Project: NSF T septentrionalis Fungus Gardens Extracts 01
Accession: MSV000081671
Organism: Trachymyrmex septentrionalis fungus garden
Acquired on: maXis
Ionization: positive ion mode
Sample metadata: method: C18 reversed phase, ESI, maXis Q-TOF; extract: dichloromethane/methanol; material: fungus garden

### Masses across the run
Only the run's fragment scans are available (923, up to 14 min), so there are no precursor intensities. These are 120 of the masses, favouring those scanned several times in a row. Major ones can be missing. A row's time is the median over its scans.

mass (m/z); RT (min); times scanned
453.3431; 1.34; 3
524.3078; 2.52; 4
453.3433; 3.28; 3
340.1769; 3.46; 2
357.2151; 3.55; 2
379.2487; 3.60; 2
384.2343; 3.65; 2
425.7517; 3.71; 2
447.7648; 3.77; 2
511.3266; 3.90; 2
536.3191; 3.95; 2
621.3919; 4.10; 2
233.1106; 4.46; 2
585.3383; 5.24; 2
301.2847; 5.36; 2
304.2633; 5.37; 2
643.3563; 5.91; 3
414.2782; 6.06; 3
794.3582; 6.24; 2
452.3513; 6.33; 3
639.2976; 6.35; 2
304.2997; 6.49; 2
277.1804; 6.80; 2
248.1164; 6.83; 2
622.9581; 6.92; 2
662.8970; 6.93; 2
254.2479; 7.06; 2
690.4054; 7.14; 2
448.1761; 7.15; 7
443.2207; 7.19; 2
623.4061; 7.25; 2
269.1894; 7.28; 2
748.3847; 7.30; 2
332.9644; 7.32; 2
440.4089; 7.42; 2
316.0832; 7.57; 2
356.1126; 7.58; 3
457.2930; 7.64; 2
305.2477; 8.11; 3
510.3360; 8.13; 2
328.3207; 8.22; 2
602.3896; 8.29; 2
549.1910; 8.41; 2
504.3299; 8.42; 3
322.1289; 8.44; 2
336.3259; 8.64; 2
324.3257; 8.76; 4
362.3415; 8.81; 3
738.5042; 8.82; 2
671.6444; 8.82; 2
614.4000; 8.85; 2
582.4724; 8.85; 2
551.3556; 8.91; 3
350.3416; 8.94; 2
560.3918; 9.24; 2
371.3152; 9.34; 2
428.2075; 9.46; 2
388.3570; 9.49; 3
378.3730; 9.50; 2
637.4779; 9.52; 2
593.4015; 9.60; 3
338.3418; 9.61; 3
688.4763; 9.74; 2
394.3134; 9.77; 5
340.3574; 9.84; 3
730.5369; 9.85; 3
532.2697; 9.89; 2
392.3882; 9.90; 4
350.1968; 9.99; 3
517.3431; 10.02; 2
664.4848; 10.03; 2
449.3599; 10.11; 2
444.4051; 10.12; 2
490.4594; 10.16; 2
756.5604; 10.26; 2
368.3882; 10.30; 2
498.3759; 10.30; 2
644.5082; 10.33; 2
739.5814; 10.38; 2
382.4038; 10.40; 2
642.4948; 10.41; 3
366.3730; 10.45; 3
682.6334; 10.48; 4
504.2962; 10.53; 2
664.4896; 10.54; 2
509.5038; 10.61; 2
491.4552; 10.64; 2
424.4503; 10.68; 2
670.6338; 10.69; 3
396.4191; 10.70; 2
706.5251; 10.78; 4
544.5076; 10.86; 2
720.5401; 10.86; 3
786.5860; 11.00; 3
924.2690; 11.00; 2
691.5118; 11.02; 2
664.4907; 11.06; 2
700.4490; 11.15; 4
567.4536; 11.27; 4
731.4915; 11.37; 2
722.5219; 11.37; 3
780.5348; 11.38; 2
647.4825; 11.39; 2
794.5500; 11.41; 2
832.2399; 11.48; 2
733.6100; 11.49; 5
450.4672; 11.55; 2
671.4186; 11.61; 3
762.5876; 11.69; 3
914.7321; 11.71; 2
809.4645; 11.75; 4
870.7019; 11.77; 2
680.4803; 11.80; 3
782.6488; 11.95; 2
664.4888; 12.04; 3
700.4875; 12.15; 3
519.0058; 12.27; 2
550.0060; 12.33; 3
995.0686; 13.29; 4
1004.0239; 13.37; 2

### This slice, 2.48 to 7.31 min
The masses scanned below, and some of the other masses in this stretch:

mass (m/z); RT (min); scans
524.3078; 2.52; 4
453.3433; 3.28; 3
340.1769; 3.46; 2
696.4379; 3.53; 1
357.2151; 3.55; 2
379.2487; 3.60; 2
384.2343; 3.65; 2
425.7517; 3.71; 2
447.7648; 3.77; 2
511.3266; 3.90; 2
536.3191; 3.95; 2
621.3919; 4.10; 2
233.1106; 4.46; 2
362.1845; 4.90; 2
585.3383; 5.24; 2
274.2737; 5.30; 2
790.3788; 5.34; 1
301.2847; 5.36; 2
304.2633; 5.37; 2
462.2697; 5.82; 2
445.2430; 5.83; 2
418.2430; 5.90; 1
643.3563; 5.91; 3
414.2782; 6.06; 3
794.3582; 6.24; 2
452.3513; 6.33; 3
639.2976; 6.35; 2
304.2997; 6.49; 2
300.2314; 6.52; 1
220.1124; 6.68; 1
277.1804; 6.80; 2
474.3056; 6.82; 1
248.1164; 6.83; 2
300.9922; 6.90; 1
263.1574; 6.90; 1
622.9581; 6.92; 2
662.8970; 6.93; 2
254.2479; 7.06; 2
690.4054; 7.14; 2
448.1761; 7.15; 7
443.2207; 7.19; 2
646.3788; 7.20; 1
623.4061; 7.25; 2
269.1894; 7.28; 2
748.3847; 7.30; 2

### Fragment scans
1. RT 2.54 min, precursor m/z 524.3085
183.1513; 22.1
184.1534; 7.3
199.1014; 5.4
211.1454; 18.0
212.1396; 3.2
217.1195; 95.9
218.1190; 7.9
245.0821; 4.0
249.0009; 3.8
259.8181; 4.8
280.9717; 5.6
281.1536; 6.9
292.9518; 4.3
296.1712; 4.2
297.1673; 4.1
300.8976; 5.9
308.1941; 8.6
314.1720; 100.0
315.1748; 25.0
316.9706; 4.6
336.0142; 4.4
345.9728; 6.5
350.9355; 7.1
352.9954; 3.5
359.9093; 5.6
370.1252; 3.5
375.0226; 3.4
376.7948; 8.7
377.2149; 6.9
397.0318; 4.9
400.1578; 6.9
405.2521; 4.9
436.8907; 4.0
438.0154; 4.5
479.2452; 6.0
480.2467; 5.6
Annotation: Ion formula C25H42N5O7+; adduct and structure open. A better scan would help confirm this.

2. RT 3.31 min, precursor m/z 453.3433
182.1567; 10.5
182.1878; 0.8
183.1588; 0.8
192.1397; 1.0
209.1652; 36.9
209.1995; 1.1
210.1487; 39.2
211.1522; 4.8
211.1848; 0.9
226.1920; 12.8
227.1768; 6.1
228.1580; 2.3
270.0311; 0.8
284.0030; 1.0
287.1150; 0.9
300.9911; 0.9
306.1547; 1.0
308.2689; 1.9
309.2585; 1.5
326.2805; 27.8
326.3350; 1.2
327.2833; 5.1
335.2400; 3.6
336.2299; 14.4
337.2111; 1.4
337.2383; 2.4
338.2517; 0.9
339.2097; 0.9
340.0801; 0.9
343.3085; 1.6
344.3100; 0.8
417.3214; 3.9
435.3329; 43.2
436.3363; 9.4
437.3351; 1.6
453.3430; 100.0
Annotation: Ion formula C24H45N4O4+; adduct and structure open. Confidence 0.99. Class: Lactams.
Peak formulas, by exact mass: m/z 209.1652 C12H21N2O+; m/z 210.1487 C12H20NO2+; m/z 226.1920 C12H24N3O+; m/z 308.2689 C18H34N3O+; m/z 326.2805 C18H36N3O2+; m/z 417.3214 C24H41N4O2+ (2 H2O lost); m/z 435.3329 C24H43N4O3+ (H2O lost); m/z 453.3430 precursor

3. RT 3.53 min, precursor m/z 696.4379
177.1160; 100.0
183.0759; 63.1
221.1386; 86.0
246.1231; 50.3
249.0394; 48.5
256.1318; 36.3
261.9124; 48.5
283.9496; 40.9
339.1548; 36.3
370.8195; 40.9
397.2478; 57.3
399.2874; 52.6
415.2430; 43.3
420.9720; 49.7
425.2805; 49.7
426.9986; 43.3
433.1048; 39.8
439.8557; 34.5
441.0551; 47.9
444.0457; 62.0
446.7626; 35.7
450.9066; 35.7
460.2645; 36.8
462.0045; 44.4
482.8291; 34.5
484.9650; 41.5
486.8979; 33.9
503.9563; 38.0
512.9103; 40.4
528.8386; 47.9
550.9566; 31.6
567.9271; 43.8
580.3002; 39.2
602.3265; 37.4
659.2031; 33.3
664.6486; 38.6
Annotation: Best ion formula, uncertain: C30H66NO16+. A better scan would help confirm this. Some main peaks are unassigned, so the spectrum may be mixed.

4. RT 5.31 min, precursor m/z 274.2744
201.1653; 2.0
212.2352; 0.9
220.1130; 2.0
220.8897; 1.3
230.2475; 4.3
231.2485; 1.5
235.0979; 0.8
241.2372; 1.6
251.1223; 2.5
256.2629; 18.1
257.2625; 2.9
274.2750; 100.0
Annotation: C16H36NO2+; most likely C16H35NO2 as [M+H]+. No structure assigned. A better scan would help confirm this. Confidence 0.83.
Possible structures for C16H35NO2 [M+H]+ (probability): Lauryldiethanolamine, CCCCCCCCCCCCN(CCO)CCO 0.16; other 0.84
Peak formulas, by exact mass: m/z 230.2475 C14H32NO+ (C2H4O lost); m/z 256.2629 C16H34NO+ (H2O lost); m/z 274.2750 precursor

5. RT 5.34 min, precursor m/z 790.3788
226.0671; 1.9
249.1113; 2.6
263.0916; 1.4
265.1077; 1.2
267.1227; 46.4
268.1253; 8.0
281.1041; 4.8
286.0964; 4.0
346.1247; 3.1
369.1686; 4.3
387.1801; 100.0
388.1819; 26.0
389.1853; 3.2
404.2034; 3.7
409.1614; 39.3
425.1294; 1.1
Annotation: Best ion formula, uncertain: C44H56NO12+. Another ion of the same compound would help confirm this. Confidence 0.64.
Peak formulas, by exact mass: m/z 267.1227 C14H19O5+; m/z 369.1686 C22H25O5+; m/z 387.1801 C22H27O6+

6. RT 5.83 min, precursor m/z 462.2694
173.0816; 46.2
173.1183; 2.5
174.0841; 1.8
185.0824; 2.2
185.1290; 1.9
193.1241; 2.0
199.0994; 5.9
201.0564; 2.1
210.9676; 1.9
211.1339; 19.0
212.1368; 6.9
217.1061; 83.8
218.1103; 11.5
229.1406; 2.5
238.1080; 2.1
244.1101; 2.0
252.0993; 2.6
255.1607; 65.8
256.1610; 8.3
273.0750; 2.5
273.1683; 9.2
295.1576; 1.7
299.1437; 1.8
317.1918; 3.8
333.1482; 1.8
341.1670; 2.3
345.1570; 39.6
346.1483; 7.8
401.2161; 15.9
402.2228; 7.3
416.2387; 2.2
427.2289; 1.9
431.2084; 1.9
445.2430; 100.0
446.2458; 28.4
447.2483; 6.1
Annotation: C22H40NO9+; most likely C22H36O9 as [M+NH4]+. No structure assigned. Confidence 0.94.
Peak formulas, by exact mass: m/z 173.0816 C8H13O4+; m/z 217.1061 C10H17O5+; m/z 273.1683 C14H25O5+; m/z 346.1483 C15H24NO8+; m/z 401.2161 C20H33O8+ (C2H7NO lost); m/z 445.2430 C22H37O9+ (NH3 lost)

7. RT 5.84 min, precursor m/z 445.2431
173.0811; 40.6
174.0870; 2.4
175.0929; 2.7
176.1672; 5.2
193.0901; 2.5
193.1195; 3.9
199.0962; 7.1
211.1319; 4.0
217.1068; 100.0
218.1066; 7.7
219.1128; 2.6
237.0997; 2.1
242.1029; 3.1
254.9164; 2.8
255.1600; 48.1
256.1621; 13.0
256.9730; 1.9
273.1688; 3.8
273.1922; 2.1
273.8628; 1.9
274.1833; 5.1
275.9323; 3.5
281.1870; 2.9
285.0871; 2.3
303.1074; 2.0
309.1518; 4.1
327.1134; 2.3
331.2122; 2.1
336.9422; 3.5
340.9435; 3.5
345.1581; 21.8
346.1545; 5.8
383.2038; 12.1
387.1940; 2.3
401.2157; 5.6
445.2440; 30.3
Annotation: Comes out with scan 6, and together they fit one molecule, C22H36O9, as [M+NH4]+ there and [M+H]+ here. The ion is then C22H37O9+.
Peak formulas, by exact mass: m/z 173.0811 C8H13O4+; m/z 199.0962 C10H15O4+; m/z 217.1068 C10H17O5+; m/z 255.1600 C14H23O4+; m/z 401.2157 C20H33O8+ (C2H4O lost); m/z 445.2440 precursor

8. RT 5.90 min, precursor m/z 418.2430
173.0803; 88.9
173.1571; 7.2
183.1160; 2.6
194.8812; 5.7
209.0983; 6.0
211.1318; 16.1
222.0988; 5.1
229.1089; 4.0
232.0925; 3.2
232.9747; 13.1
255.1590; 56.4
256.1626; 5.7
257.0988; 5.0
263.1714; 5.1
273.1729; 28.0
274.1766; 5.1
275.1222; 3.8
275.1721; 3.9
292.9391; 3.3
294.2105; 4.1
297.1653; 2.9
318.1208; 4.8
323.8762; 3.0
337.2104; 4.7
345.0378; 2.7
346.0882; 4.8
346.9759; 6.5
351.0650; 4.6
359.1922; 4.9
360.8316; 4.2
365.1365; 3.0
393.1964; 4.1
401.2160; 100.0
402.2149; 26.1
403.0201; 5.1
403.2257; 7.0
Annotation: Ion formula C20H36NO8+; adduct and structure open. Confidence 0.93.
Peak formulas, by exact mass: m/z 173.0803 C8H13O4+; m/z 211.1318 C12H19O3+; m/z 255.1590 C14H23O4+; m/z 273.1729 C17H23NO2+•; m/z 401.2160 C20H33O8+ (NH3 lost)

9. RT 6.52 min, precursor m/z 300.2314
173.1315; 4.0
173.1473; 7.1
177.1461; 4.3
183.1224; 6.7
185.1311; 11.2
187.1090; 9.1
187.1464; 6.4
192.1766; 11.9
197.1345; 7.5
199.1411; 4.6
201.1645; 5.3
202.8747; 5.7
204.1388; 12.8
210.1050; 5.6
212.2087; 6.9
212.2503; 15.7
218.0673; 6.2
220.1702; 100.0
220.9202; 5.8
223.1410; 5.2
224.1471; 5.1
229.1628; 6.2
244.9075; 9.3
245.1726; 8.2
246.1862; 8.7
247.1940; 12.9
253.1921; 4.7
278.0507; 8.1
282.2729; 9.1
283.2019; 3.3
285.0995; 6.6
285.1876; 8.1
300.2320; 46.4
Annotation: Best ion formula, uncertain: C20H30NO+. Confidence 0.55.
Peak formulas, by exact mass: m/z 201.1645 C15H21+ (C5H9NO lost); m/z 204.1388 C13H18NO+ (C7H12 lost); m/z 220.1702 C14H22NO+ (C6H8 lost); m/z 246.1862 C16H24NO+ (C4H6 lost); m/z 247.1940 C16H25NO+•; m/z 300.2320 precursor

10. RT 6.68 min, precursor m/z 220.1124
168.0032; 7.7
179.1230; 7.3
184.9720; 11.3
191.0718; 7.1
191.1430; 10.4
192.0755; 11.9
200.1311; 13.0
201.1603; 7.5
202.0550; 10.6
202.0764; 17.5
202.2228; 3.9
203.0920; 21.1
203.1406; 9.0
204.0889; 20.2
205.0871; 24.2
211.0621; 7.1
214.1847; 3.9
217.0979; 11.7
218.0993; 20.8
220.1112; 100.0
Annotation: Best ion formula, uncertain: C16H14N+. A better scan would help confirm this.

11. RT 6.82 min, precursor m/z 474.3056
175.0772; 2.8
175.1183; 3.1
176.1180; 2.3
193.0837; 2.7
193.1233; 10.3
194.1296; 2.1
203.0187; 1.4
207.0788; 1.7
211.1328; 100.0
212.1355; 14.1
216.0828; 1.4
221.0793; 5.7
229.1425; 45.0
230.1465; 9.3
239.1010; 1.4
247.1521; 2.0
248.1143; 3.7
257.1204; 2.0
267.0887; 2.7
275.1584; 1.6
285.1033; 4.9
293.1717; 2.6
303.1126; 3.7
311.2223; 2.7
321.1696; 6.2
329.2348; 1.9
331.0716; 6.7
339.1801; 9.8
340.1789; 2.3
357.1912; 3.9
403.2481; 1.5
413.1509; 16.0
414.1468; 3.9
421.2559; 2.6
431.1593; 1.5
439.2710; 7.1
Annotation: C24H44NO8+; most likely C24H40O8 as [M+NH4]+. No structure assigned. Confidence 0.98.
Peak formulas, by exact mass: m/z 211.1328 C12H19O3+; m/z 229.1425 C12H21O4+

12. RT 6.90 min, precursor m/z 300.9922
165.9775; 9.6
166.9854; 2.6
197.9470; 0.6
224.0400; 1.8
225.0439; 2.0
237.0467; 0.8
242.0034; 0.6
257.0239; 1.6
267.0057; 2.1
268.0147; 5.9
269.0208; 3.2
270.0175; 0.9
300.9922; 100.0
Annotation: C14H9N2S3+; most likely C14H8N2S3 as [M+H]+. No structure assigned. Confidence 0.98.
Possible structures for C14H8N2S3 [M+H]+ (probability): 1-isothiocyanato-4-(4-isothiocyanatophenyl)sulfanylbenzene, S=C=Nc1ccc(Sc2ccc(N=C=S)cc2)cc1 0.04; 2-(1,3-benzothiazol-2-ylsulfanyl)-1,3-benzothiazole, c1ccc2sc(Sc3nc4ccccc4s3)nc2c1 0.03; 1-isothiocyanato-2-(2-isothiocyanatophenyl)sulfanylbenzene, S=C=Nc1ccccc1Sc1ccccc1N=C=S 0.03; 3-(1,3-benzothiazol-2-yl)-1,3-benzothiazole-2-thione, S=c1sc2ccccc2n1-c1nc2ccccc2s1 0.03; 2-(4-isothiocyanatophenyl)sulfanyl-1,3-benzothiazole, S=C=Nc1ccc(Sc2nc3ccccc3s2)cc1 0.03; other 0.84
Peak formulas, by exact mass: m/z 165.9775 C7H4NS2+; m/z 166.9854 C7H5NS2+•; m/z 224.0400 C13H8N2S+•; m/z 237.0467 C14H9N2S+ (S2 lost); m/z 269.0208 C14H9N2S2+ (S lost); m/z 300.9922 precursor

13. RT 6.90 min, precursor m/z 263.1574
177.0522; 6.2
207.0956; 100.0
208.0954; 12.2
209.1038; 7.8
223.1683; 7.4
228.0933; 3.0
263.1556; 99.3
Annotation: Candidate ion formulas, none certain: C15H23N2S+, score 0.36. Losses from the precursor: C4H8 to 207.0956.

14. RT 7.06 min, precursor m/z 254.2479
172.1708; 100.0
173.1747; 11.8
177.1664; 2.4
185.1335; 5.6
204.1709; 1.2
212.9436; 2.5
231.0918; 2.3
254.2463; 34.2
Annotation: Ion formula C16H32NO+; adduct and structure open. A better scan would help confirm this.

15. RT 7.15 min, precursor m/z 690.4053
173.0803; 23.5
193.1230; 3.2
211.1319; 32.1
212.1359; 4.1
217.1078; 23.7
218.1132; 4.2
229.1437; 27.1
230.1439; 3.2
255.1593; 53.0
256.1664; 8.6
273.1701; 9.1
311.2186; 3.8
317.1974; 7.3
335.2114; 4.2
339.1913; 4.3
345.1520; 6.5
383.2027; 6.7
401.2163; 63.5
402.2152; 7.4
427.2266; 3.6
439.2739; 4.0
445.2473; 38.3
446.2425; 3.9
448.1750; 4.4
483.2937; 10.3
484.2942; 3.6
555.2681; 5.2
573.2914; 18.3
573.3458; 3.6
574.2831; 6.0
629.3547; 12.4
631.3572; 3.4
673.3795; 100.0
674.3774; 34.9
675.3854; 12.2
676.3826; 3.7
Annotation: C34H60NO13+; most likely C34H56O13 as [M+NH4]+. No structure assigned. Confidence 0.94.
Peak formulas, by exact mass: m/z 173.0803 C8H13O4+; m/z 211.1319 C12H19O3+; m/z 217.1078 C10H17O5+; m/z 229.1437 C12H21O4+; m/z 255.1593 C14H23O4+; m/z 273.1701 C14H25O5+; m/z 401.2163 C20H33O8+; m/z 483.2937 C26H43O8+; m/z 573.2914 C28H45O12+; m/z 574.2831 C27H44NO12+; m/z 629.3547 C32H53O12+ (C2H7NO lost); m/z 673.3795 C34H57O13+ (NH3 lost)

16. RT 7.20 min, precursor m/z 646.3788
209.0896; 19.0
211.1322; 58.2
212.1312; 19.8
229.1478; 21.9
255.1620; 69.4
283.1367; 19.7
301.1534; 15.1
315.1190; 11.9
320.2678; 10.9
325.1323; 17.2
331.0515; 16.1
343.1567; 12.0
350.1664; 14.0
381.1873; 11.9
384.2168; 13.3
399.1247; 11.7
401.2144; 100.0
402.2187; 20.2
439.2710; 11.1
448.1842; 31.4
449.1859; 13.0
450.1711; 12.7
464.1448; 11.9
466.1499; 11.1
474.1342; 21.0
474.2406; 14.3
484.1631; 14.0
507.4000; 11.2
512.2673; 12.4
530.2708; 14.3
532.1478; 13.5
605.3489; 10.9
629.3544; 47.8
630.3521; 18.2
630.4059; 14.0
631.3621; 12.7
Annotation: Losses from the precursor: NH3 to 629.3544.

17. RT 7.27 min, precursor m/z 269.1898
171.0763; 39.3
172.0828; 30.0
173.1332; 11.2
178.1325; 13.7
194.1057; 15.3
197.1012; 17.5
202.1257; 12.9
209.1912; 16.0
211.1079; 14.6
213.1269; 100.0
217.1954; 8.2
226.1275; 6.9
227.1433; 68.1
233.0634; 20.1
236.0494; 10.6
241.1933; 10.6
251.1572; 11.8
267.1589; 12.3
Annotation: Best ion formula, uncertain: C19H25O+.

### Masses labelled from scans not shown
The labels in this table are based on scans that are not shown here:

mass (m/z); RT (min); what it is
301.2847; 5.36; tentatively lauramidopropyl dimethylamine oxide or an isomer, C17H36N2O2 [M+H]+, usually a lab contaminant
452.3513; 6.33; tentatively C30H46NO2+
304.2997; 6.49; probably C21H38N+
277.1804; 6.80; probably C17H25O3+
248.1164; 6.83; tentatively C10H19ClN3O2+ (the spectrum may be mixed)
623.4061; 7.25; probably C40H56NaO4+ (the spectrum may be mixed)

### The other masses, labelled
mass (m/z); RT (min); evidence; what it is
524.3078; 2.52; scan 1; probably C25H42N5O7+
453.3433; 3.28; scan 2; C24H45N4O4+
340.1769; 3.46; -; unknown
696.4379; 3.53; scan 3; tentatively C30H66NO16+ (the spectrum may be mixed)
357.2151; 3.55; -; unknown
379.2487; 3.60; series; probably a PEG-type polymer or detergent, in a series with steps of C2H4O
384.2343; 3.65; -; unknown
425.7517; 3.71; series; probably a PEG-type polymer or detergent, in a series with steps of C2H4O
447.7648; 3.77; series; probably a PEG-type polymer or detergent, in a series with steps of C2H4O
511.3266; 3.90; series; probably a PEG-type polymer or detergent, in a series with steps of C2H4O
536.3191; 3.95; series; probably a PEG-type polymer or detergent, in a series with steps of C2H4O
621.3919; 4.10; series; probably a PEG-type polymer or detergent, in a series with steps of C2H4O
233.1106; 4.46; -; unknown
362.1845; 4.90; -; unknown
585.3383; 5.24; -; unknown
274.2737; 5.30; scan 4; probably C16H35NO2 [M+H]+
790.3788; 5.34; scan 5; tentatively C44H56NO12+
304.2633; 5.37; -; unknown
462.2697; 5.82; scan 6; probably C22H36O9 [M+NH4]+
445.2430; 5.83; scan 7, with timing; probably [M+H]+ of the molecule that gives 462.2697 (C22H36O9)
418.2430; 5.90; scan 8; C20H36NO8+
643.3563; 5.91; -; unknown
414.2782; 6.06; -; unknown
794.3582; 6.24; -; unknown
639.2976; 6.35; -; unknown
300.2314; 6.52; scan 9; tentatively C20H30NO+
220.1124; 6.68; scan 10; tentatively C16H14N+
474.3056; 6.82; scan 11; probably C24H40O8 [M+NH4]+
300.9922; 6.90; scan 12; probably C14H8N2S3 [M+H]+
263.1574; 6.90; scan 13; unknown
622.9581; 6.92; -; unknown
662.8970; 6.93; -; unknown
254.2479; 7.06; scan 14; probably C16H32NO+
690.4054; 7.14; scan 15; probably C34H56O13 [M+NH4]+
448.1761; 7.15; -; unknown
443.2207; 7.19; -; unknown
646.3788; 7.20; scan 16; unknown
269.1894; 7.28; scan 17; tentatively C19H25O+
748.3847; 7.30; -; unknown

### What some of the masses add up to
- At 5.82 min, 2 masses probably come from one molecule, C22H36O9: 462.2697 [M+NH4]+ and 445.2430 [M+H]+.